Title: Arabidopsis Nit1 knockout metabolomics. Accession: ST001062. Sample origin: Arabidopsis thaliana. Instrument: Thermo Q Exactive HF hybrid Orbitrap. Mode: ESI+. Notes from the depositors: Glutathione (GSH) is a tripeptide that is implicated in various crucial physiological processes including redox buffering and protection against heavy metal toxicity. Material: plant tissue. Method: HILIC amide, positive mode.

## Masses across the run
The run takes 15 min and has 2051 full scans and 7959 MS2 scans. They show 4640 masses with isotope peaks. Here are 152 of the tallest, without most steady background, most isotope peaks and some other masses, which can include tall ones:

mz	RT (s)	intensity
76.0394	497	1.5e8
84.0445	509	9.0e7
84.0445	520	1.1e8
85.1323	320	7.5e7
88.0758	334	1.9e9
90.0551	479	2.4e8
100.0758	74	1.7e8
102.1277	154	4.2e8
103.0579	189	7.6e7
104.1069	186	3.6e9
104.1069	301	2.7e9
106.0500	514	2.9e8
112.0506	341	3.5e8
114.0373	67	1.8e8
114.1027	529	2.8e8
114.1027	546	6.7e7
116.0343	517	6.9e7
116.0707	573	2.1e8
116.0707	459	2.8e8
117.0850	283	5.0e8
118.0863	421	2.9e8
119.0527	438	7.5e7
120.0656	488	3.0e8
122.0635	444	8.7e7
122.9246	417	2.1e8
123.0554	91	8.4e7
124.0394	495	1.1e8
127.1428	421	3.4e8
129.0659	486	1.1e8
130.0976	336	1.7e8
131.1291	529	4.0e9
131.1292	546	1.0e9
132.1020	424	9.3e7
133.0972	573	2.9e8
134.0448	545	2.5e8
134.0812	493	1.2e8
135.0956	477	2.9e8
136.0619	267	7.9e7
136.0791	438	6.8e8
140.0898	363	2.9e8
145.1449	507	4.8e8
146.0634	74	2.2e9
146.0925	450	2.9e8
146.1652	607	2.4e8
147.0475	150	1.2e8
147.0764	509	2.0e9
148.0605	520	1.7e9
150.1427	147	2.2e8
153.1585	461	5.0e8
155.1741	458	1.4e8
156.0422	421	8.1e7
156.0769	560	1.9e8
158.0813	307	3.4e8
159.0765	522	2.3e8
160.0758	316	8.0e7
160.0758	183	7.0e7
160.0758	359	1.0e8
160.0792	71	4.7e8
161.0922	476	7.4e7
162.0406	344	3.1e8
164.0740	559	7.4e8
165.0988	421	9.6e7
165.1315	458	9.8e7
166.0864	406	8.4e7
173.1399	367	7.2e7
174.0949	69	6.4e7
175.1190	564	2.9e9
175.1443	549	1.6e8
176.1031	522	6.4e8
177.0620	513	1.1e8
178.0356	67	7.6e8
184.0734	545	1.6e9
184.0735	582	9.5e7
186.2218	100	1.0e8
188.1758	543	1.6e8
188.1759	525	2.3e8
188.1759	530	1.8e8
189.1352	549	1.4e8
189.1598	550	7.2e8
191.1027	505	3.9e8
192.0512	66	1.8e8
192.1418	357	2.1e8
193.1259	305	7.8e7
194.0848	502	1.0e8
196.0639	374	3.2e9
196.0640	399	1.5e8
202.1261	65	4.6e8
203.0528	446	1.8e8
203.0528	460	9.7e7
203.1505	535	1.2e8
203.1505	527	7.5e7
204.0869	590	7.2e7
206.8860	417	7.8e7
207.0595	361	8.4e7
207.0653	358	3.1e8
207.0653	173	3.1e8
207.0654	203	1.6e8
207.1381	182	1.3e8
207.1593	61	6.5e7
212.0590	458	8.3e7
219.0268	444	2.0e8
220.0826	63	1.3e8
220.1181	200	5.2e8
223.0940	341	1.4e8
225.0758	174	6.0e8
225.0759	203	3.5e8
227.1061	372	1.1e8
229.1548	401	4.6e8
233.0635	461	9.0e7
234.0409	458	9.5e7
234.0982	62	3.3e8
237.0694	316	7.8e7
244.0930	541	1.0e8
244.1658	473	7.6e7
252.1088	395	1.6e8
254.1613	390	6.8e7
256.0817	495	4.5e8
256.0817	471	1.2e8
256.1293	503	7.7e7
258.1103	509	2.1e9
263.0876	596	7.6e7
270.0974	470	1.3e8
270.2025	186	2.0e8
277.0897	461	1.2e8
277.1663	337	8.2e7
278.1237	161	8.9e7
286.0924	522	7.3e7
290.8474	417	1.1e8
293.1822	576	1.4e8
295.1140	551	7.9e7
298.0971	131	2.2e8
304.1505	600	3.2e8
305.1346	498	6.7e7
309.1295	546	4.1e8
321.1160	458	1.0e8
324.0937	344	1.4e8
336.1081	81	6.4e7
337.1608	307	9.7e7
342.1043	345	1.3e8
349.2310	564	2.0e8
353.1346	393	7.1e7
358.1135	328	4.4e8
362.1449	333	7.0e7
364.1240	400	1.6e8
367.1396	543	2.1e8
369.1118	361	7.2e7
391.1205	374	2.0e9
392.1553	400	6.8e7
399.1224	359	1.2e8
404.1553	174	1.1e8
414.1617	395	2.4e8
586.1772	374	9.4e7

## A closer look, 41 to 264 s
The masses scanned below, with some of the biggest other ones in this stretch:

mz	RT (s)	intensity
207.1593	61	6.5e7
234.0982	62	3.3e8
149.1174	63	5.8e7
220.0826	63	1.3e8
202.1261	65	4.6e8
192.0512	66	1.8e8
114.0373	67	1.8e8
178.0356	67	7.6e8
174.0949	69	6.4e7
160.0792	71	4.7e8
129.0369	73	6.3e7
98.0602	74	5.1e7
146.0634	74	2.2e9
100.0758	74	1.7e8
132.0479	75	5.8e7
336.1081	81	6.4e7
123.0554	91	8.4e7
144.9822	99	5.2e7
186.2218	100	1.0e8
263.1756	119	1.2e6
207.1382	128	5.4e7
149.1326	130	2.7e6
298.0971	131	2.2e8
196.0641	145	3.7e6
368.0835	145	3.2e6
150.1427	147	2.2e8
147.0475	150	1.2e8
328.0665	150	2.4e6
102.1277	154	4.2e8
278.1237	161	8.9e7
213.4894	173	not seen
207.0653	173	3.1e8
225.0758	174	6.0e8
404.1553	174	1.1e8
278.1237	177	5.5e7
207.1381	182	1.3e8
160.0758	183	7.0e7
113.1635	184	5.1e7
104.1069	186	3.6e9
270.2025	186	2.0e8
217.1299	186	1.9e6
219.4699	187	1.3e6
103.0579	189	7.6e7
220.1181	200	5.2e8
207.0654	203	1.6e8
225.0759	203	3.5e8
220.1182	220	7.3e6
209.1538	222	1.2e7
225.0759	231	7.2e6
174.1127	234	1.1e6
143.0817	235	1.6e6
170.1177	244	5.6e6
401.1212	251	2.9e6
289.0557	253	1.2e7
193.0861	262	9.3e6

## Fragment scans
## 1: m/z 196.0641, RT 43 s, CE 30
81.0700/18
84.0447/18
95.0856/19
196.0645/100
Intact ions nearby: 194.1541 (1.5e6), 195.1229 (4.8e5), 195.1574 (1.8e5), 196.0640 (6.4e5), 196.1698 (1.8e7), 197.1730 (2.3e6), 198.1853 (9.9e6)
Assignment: Tentative composition C6H14NO4S+. A better scan would help confirm this. The spectrum may be mixed.
Assigned peaks:
196.0645 C6H14NO4S+ (precursor)
84.0447 C4H6NO+
81.0700 C6H9+

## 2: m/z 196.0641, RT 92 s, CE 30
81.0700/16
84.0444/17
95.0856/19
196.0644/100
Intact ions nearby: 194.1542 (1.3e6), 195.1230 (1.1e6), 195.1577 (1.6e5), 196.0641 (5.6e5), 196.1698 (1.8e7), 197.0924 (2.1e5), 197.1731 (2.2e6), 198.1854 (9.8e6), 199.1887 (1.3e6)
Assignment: Likely formula C6H13NO4S ([M+H]+, ion C6H14NO4S+). A better scan would help confirm this. The spectrum may be mixed.
Assigned peaks:
196.0644 C6H14NO4S+ (precursor)
84.0444 C4H6NO+
81.0700 C6H9+
Candidates for C6H13NO4S [M+H]+, with the chance of each:
MES, O=S(=O)(O)CCN1CCOCC1: 0.10
none of these: 0.90

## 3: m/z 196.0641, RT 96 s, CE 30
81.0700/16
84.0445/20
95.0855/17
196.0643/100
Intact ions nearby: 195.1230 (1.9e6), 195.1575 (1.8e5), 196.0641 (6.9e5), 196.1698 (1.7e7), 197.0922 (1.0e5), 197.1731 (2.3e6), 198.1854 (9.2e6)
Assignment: Likely MES, O=S(=O)(O)CCN1CCOCC1 (C6H13NO4S, [M+H]+). A better scan would help confirm this. The spectrum may be mixed.
Assigned peaks:
196.0643 C6H14NO4S+ (precursor)
84.0445 C4H6NO+
81.0700 C6H9+
Candidates for C6H13NO4S [M+H]+, with the chance of each:
MES, O=S(=O)(O)CCN1CCOCC1: 0.88
none of these: 0.12

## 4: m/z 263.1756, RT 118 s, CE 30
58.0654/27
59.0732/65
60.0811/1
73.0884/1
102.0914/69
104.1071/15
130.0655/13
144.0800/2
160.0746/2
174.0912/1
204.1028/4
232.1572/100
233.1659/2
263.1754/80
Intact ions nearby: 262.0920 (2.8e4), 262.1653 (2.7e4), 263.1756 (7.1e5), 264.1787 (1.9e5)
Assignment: The ion is C15H23N2O2+.
Assigned peaks:
263.1754 C15H23N2O2+ (precursor)
232.1572 C14H20N2O+•
130.0655 C9H8N+ loss of C6H15NO2
104.1071 C5H14NO+ loss of C10H9NO
102.0914 C5H12NO+ loss of C10H11NO
58.0654 C3H8N+

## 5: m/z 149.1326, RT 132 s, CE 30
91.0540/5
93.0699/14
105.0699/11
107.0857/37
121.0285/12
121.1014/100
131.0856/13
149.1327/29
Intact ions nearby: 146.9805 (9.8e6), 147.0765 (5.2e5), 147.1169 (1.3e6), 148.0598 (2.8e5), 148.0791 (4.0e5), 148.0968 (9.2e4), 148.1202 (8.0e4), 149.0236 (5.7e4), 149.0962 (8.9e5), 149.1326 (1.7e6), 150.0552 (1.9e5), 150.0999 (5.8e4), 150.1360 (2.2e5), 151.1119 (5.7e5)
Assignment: The ion is C11H17+.
Assigned peaks:
149.1327 C11H17+ (precursor)
121.1014 C9H13+ loss of C2H4
107.0857 C8H11+ loss of C3H6
105.0699 C8H9+ loss of C3H8
93.0699 C7H9+ loss of C4H8
91.0540 C7H7+ loss of C4H10

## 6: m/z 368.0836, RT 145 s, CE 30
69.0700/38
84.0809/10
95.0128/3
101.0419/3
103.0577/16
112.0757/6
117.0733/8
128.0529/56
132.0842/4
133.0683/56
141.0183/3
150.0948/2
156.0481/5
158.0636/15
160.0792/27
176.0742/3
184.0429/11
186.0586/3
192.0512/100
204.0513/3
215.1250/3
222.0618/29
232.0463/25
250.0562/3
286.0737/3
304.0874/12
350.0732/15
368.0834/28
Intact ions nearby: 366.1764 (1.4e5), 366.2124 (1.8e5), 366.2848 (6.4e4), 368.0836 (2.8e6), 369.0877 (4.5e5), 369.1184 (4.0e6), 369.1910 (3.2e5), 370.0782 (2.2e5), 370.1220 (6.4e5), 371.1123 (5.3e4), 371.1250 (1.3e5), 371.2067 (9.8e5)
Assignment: Tentative composition C13H22NO7S2+.
Assigned peaks:
368.0834 C13H22NO7S2+ (precursor)
350.0732 C13H20NO6S2+ loss of H2O
192.0512 C7H14NOS2+ loss of C6H8O6
184.0429 C8H10NO2S+ loss of C5H12O5S
160.0792 C7H14NOS+
158.0636 C7H12NOS+
156.0481 C7H10NOS+
133.0683 C6H13OS+
128.0529 C6H10NS+
117.0733 C6H13S+
112.0757 C6H10NO+
103.0577 C5H11S+
84.0809 C5H10N+
69.0700 C5H9+

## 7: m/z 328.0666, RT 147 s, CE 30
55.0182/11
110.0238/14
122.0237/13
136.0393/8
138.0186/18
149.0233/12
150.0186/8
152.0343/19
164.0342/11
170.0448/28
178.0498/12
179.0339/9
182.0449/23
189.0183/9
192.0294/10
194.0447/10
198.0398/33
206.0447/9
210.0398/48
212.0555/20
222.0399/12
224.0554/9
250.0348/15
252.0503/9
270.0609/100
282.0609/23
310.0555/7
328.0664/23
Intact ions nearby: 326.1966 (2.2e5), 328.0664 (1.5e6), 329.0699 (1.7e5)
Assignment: The ion is C13H14NO9+.
Assigned peaks:
328.0664 C13H14NO9+ (precursor)
310.0555 C13H12NO8+ loss of H2O
282.0609 C12H12NO7+ loss of CH2O2
270.0609 C11H12NO7+ loss of C2H2O2
252.0503 C11H10NO6+ loss of C2H4O3
250.0348 C11H8NO6+ loss of C2H6O3
224.0554 C10H10NO5+ loss of C3H4O4
222.0399 C10H8NO5+ loss of C3H6O4
212.0555 C9H10NO5+ loss of C4H4O4
210.0398 C9H8NO5+ loss of C4H6O4
206.0447 C10H8NO4+ loss of C3H6O5
198.0398 C8H8NO5+ loss of C5H6O4
194.0447 C9H8NO4+ loss of C4H6O5
192.0294 C9H6NO4+ loss of C4H8O5
182.0449 C8H8NO4+ loss of C5H6O5
179.0339 C9H7O4+ loss of C4H7NO5
178.0498 C9H8NO3+ loss of C4H6O6
170.0448 C7H8NO4+ loss of C6H6O5
164.0342 C8H6NO3+ loss of C5H8O6
152.0343 C7H6NO3+ loss of C6H8O6
150.0186 C7H4NO3+ loss of C6H10O6
149.0233 C8H5O3+ loss of C5H9NO6
138.0186 C6H4NO3+ loss of C7H10O6
136.0393 C7H6NO2+ loss of C6H8O7
122.0237 C6H4NO2+
110.0238 C5H4NO2+
55.0182 C3H3O+

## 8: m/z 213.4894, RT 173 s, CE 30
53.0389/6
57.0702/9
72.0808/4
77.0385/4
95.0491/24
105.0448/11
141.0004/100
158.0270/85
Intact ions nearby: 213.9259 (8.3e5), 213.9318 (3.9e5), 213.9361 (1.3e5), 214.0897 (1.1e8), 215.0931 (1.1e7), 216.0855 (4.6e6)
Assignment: Formula: undetermined. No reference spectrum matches.

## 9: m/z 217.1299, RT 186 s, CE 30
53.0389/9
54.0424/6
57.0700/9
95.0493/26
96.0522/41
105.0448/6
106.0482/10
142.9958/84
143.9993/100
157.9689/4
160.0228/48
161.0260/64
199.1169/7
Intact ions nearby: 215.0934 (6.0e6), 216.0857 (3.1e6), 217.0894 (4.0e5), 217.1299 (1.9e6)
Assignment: Fragments with one fitting formula: 95.0493 C6H7O+, 57.0700 C4H9+, 53.0389 C4H5+. Formula: undetermined. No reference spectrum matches.

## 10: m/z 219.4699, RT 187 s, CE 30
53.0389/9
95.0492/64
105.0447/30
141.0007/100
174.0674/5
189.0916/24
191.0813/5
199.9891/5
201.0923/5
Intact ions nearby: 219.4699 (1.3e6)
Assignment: Formula: undetermined. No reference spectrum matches.

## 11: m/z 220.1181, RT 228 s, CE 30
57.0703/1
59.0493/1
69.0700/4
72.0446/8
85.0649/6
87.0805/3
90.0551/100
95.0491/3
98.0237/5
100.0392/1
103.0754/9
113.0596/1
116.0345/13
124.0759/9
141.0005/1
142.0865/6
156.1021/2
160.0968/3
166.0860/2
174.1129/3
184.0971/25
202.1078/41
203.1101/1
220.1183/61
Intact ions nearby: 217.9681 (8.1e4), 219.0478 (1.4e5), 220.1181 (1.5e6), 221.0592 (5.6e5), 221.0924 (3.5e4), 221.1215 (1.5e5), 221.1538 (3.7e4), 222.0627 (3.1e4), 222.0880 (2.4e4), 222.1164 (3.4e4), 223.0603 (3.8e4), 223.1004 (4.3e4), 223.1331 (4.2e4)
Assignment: C9H17NO5, seen as [M+H]+. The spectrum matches pantothenic acid, OCC(C)(C)C(O)C(=O)NCCC(=O)O (MSI level 2).
Assigned peaks:
220.1183 C9H18NO5+ (precursor)
202.1078 C9H16NO4+ loss of H2O
184.0971 C9H14NO3+ loss of 2 H2O
174.1129 C8H16NO3+ loss of CH2O2
166.0860 C9H12NO2+ loss of 3 H2O
160.0968 C7H14NO3+ from *CNC(=O)C(O)C(C)(C)CO
156.1021 C8H14NO2+ loss of CH2O2 + H2O
142.0865 C7H12NO2+ loss of C2H6O3
124.0759 C7H10NO+
116.0345 C4H6NO3+ from *C(=O)NCCC(=O)O
113.0596 C6H9O2+ loss of C3H9NO3
103.0754 C5H11O2+ from *C(O)C(C)(C)CO
100.0392 C4H6NO2+ loss of C5H12O3
98.0237 C4H4NO2+
95.0491 C6H7O+
90.0551 C3H8NO2+ loss of C6H10O3
87.0805 C5H11O+ loss of C4H7NO4
85.0649 C5H9O+ loss of C4H9NO4
72.0446 C3H6NO+ loss of C6H12O4
69.0700 C5H9+ loss of C4H9NO5
59.0493 C3H7O+ loss of C6H11NO4
57.0703 C4H9+ loss of C5H9NO5

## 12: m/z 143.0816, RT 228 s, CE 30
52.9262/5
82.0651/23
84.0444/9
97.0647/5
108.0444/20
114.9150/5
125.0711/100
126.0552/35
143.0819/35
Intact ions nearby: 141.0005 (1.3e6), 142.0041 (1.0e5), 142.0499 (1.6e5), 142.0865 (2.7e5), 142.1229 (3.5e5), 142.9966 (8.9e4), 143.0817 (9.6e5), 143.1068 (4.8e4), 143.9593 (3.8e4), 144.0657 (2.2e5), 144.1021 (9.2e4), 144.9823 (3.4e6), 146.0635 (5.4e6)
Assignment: Likely formula C6H10N2O2 ([M+H]+, ion C6H11N2O2+).
Assigned peaks:
143.0819 C6H11N2O2+ (precursor)
126.0552 C6H8NO2+ loss of NH3
125.0711 C6H9N2O+ loss of H2O
108.0444 C6H6NO+ loss of H2O + NH3
84.0444 C4H6NO+ loss of C2H5NO
82.0651 C5H8N+ loss of CH3NO2

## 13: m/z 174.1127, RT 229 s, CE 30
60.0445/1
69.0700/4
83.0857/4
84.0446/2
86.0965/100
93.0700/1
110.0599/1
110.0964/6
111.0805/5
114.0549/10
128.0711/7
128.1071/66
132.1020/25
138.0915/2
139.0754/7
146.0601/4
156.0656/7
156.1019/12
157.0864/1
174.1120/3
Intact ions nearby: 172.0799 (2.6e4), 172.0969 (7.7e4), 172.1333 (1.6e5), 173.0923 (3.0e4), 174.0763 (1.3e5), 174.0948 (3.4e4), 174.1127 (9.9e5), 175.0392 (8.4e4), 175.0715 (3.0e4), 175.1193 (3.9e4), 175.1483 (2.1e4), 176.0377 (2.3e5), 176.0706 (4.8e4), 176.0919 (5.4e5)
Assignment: The ion is C8H16NO3+.
Assigned peaks:
174.1120 C8H16NO3+ (precursor)
156.1019 C8H14NO2+ loss of H2O
139.0754 C8H11O2+ loss of H2O + NH3
132.1020 C6H14NO2+ loss of C2H2O
128.1071 C7H14NO+ loss of CH2O2
128.0711 C6H10NO2+ loss of C2H6O
114.0549 C5H8NO2+ loss of C3H8O
111.0805 C7H11O+ loss of CH5NO2
110.0964 C7H12N+ loss of CH2O2 + H2O
86.0965 C5H12N+ loss of C3H4O3
69.0700 C5H9+ loss of C3H7NO3

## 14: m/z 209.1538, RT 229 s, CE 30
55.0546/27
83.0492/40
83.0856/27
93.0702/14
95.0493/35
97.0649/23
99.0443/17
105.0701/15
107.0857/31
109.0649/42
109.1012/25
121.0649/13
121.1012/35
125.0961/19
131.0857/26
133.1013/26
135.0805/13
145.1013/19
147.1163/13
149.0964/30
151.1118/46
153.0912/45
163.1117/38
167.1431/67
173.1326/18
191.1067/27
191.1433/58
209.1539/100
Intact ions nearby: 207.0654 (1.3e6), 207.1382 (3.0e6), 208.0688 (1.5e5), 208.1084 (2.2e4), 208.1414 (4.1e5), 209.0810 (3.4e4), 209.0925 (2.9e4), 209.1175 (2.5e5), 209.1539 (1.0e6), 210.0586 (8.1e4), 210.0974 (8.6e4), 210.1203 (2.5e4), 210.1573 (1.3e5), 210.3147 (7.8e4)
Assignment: Likely formula C13H20O2 ([M+H]+, ion C13H21O2+).
Assigned peaks:
209.1539 C13H21O2+ (precursor)
191.1433 C13H19O+ loss of H2O
173.1326 C13H17+ loss of 2 H2O
167.1431 C11H19O+ loss of C2H2O
163.1117 C11H15O+ loss of C2H6O
153.0912 C9H13O2+ loss of C4H8
151.1118 C10H15O+ loss of C3H6O
149.0964 C10H13O+ loss of C3H8O
147.1163 C11H15+ loss of C2H6O2
145.1013 C11H13+
135.0805 C9H11O+ loss of C4H10O
133.1013 C10H13+ loss of C3H8O2
131.0857 C10H11+
125.0961 C8H13O+ loss of C5H8O
121.1012 C9H13+ loss of C4H8O2
121.0649 C8H9O+ loss of C5H12O
109.1012 C8H13+ loss of C5H8O2
109.0649 C7H9O+ loss of C6H12O
107.0857 C8H11+ loss of C5H10O2
105.0701 C8H9+ loss of C5H12O2
99.0443 C5H7O2+ loss of C8H14
97.0649 C6H9O+ loss of C7H12O
95.0493 C6H7O+ loss of C7H14O
93.0702 C7H9+ loss of C6H12O2
83.0856 C6H11+ loss of C7H10O2
83.0492 C5H7O+ loss of C8H14O
55.0546 C4H7+ loss of C9H14O2

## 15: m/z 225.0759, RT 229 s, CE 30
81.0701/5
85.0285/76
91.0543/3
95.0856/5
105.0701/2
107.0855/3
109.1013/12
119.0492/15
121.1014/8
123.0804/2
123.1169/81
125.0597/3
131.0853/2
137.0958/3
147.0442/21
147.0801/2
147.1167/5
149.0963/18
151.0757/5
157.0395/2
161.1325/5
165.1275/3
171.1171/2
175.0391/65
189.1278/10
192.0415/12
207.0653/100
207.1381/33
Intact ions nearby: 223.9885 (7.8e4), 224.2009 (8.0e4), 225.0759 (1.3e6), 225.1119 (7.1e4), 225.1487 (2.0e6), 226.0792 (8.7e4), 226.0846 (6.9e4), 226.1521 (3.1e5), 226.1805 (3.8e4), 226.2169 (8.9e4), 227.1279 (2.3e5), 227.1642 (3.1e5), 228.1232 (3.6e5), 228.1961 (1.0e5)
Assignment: Sinapic acid, COc1cc(C=CC(=O)O)cc(OC)c1O or a close isomer (C11H12O5, [M+H]+).
Assigned peaks:
207.0653 C11H11O4+ loss of H2O
192.0415 C10H8O4+•
175.0391 C10H7O3+
151.0757 C9H11O2+ loss of C2H2O3
147.0442 C9H7O2+ loss of C2H6O3
119.0492 C8H7O+ loss of C3H6O4
109.1013 C8H13+ loss of C3O5
95.0856 C7H11+ loss of C4H2O5
85.0285 C4H5O2+ loss of C7H8O3
81.0701 C6H9+ loss of C5H4O5
Candidates for C11H12O5 [M+H]+, with the chance of each:
Sinapic acid, COc1cc(C=CC(=O)O)cc(OC)c1O: 0.49
3-(3-hydroxy-4,5-dimethoxyphenyl)prop-2-enoic acid, COc1cc(C=CC(=O)O)cc(O)c1OC: 0.04
none of these: 0.47

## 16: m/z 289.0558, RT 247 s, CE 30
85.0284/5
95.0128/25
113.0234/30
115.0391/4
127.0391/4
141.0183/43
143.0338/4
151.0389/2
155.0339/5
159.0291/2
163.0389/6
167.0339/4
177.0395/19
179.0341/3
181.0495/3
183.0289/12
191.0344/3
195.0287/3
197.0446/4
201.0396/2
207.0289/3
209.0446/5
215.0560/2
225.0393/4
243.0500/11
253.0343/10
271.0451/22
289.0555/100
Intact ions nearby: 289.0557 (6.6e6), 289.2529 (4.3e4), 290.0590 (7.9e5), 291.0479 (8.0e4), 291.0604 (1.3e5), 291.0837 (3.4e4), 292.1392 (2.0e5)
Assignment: Likely formula C11H12O9 ([M+H]+, ion C11H13O9+).
Assigned peaks:
289.0555 C11H13O9+ (precursor)
271.0451 C11H11O8+ loss of H2O
253.0343 C11H9O7+ loss of 2 H2O
243.0500 C10H11O7+ loss of CH2O2
225.0393 C10H9O6+ loss of CH2O2 + H2O
215.0560 C9H11O6+ loss of C2H2O3
209.0446 C10H9O5+ loss of CH4O4
207.0289 C10H7O5+
201.0396 C8H9O6+ loss of C3H4O3
197.0446 C9H9O5+ loss of C2H4O4
195.0287 C9H7O5+ loss of C2H6O4
191.0344 C10H7O4+
183.0289 C8H7O5+ loss of C3H6O4
181.0495 C9H9O4+ loss of C2H4O5
179.0341 C9H7O4+ loss of C2H6O5
177.0395 C6H9O6+ loss of C5H4O3
167.0339 C8H7O4+ loss of C3H6O5
163.0389 C9H7O3+ loss of C2H6O6
159.0291 C6H7O5+ loss of C5H6O4
155.0339 C7H7O4+ loss of C4H6O5
151.0389 C8H7O3+ loss of C3H6O6
143.0338 C6H7O4+ loss of C5H6O5
141.0183 C6H5O4+ loss of C5H8O5
127.0391 C6H7O3+ loss of C5H6O6
115.0391 C5H7O3+ loss of C6H6O6
113.0234 C5H5O3+ loss of C6H8O6
95.0128 C5H3O2+ loss of C6H10O7
85.0284 C4H5O2+

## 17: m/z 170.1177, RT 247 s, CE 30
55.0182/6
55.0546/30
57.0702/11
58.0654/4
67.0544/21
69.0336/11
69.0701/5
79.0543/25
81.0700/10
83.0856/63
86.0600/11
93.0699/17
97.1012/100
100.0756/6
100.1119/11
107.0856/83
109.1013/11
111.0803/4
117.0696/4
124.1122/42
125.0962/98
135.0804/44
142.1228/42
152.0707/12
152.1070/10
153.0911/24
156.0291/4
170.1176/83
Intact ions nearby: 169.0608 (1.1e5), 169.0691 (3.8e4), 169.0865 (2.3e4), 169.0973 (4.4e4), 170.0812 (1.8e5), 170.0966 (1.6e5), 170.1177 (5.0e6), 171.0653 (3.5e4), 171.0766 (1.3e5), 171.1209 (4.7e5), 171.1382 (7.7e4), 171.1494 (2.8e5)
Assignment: The ion is C9H16NO2+.
Assigned peaks:
170.1176 C9H16NO2+ (precursor)
153.0911 C9H13O2+ loss of NH3
152.1070 C9H14NO+ loss of H2O
142.1228 C8H16NO+ loss of CO
135.0804 C9H11O+ loss of H2O + NH3
125.0962 C8H13O+ loss of CH3NO
124.1122 C8H14N+ loss of CH2O2
117.0696 C9H9+ loss of 2 H2O + NH3
111.0803 C7H11O+ loss of C2H5NO
109.1013 C8H13+ loss of CH3NO2
107.0856 C8H11+ loss of CH5NO2
100.1119 C6H14N+ loss of C3H2O2
100.0756 C5H10NO+ loss of C4H6O
97.1012 C7H13+ loss of C2H3NO2
93.0699 C7H9+ loss of C2H7NO2
86.0600 C4H8NO+ loss of C5H8O
83.0856 C6H11+ loss of C3H5NO2
81.0700 C6H9+ loss of C3H7NO2
79.0543 C6H7+ loss of C3H9NO2
69.0701 C5H9+ loss of C4H7NO2
69.0336 C4H5O+ loss of C5H11NO
67.0544 C5H7+ loss of C4H9NO2
57.0702 C4H9+ loss of C5H7NO2
55.0546 C4H7+ loss of C5H9NO2
55.0182 C3H3O+ loss of C6H13NO

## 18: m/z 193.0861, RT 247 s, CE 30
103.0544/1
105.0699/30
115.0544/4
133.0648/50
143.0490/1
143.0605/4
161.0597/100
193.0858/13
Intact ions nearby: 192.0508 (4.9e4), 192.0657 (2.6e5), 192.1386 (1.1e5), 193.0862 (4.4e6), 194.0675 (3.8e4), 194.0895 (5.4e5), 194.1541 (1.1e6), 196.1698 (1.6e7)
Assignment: The ion is C11H13O3+. Likely class: Phenols.
Assigned peaks:
193.0858 C11H13O3+ (precursor)
161.0597 C10H9O2+ loss of CH4O
133.0648 C9H9O+ loss of C2H4O2
105.0699 C8H9+ loss of C3H4O3

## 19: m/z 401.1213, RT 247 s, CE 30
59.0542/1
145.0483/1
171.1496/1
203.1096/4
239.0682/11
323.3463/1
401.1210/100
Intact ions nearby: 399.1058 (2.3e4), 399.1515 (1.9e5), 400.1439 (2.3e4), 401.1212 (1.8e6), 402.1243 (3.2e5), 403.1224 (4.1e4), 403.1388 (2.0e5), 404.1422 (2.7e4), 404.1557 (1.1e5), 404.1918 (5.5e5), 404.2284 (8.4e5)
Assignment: Likely formula C16H26O9 ([M+K]+, ion C16H26KO9+). Another ion of the same compound would help confirm this.
Assigned peaks:
401.1210 C16H26KO9+ (precursor)
239.0682 C10H16KO4+ loss of C6H10O5

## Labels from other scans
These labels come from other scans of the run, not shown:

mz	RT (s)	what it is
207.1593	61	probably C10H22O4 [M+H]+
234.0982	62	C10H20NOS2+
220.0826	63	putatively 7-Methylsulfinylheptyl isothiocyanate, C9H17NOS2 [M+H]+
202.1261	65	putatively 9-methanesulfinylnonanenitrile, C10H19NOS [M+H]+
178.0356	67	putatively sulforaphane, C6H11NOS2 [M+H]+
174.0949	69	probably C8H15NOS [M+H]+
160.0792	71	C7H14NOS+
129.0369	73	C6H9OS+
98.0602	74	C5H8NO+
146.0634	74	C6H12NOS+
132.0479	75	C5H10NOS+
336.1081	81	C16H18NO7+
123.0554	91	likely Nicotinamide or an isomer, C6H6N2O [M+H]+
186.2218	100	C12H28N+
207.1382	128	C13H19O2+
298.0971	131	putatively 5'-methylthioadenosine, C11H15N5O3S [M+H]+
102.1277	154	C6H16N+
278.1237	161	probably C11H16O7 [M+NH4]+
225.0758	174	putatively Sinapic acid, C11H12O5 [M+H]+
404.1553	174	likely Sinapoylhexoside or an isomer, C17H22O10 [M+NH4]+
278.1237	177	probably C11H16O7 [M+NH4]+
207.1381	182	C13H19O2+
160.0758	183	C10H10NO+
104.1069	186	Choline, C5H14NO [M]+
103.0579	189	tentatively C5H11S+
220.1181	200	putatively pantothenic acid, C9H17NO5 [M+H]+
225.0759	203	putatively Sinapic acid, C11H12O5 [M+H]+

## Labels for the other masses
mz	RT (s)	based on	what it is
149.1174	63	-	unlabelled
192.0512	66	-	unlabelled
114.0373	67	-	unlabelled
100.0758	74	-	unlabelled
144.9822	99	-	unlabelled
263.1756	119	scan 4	C15H23N2O2+
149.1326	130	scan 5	C11H17+
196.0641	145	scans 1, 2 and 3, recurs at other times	likely MES, C6H13NO4S [M+H]+ (the spectrum may be mixed), usually a lab contaminant (perhaps background, or a peak's tail)
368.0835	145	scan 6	tentatively C13H22NO7S2+
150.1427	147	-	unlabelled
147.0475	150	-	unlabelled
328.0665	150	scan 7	C13H14NO9+
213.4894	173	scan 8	unlabelled
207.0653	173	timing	probably [M+H-H2O]+ of the molecule that gives 225.0758 (putatively Sinapic acid)
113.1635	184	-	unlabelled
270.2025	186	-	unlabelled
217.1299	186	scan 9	unlabelled
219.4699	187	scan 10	unlabelled
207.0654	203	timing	probably [M+H-H2O]+ of the molecule that gives 225.0759 (putatively Sinapic acid)
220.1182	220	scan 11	putatively pantothenic acid, C9H17NO5 [M+H]+
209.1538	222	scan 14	probably C13H20O2 [M+H]+
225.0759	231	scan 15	Sinapic acid or an isomer, C11H12O5 [M+H]+
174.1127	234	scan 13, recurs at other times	C8H16NO3+ (perhaps background, or a peak's tail)
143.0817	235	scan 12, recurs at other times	probably C6H10N2O2 [M+H]+ (perhaps background, or a peak's tail)
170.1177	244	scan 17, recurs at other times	C9H16NO2+ (perhaps background, or a peak's tail)
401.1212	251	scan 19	probably C16H26O9 [M+K]+
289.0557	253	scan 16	probably C11H12O9 [M+H]+
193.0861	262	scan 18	C11H13O3+

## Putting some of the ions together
- At 174 s, 2 masses probably come from one molecule, putatively Sinapic acid (C11H12O5): 225.0758 [M+H]+ and 207.0653 [M+H-H2O]+.
- At 203 s, 2 masses probably come from one molecule, putatively Sinapic acid (C11H12O5): 225.0759 [M+H]+ and 207.0654 [M+H-H2O]+.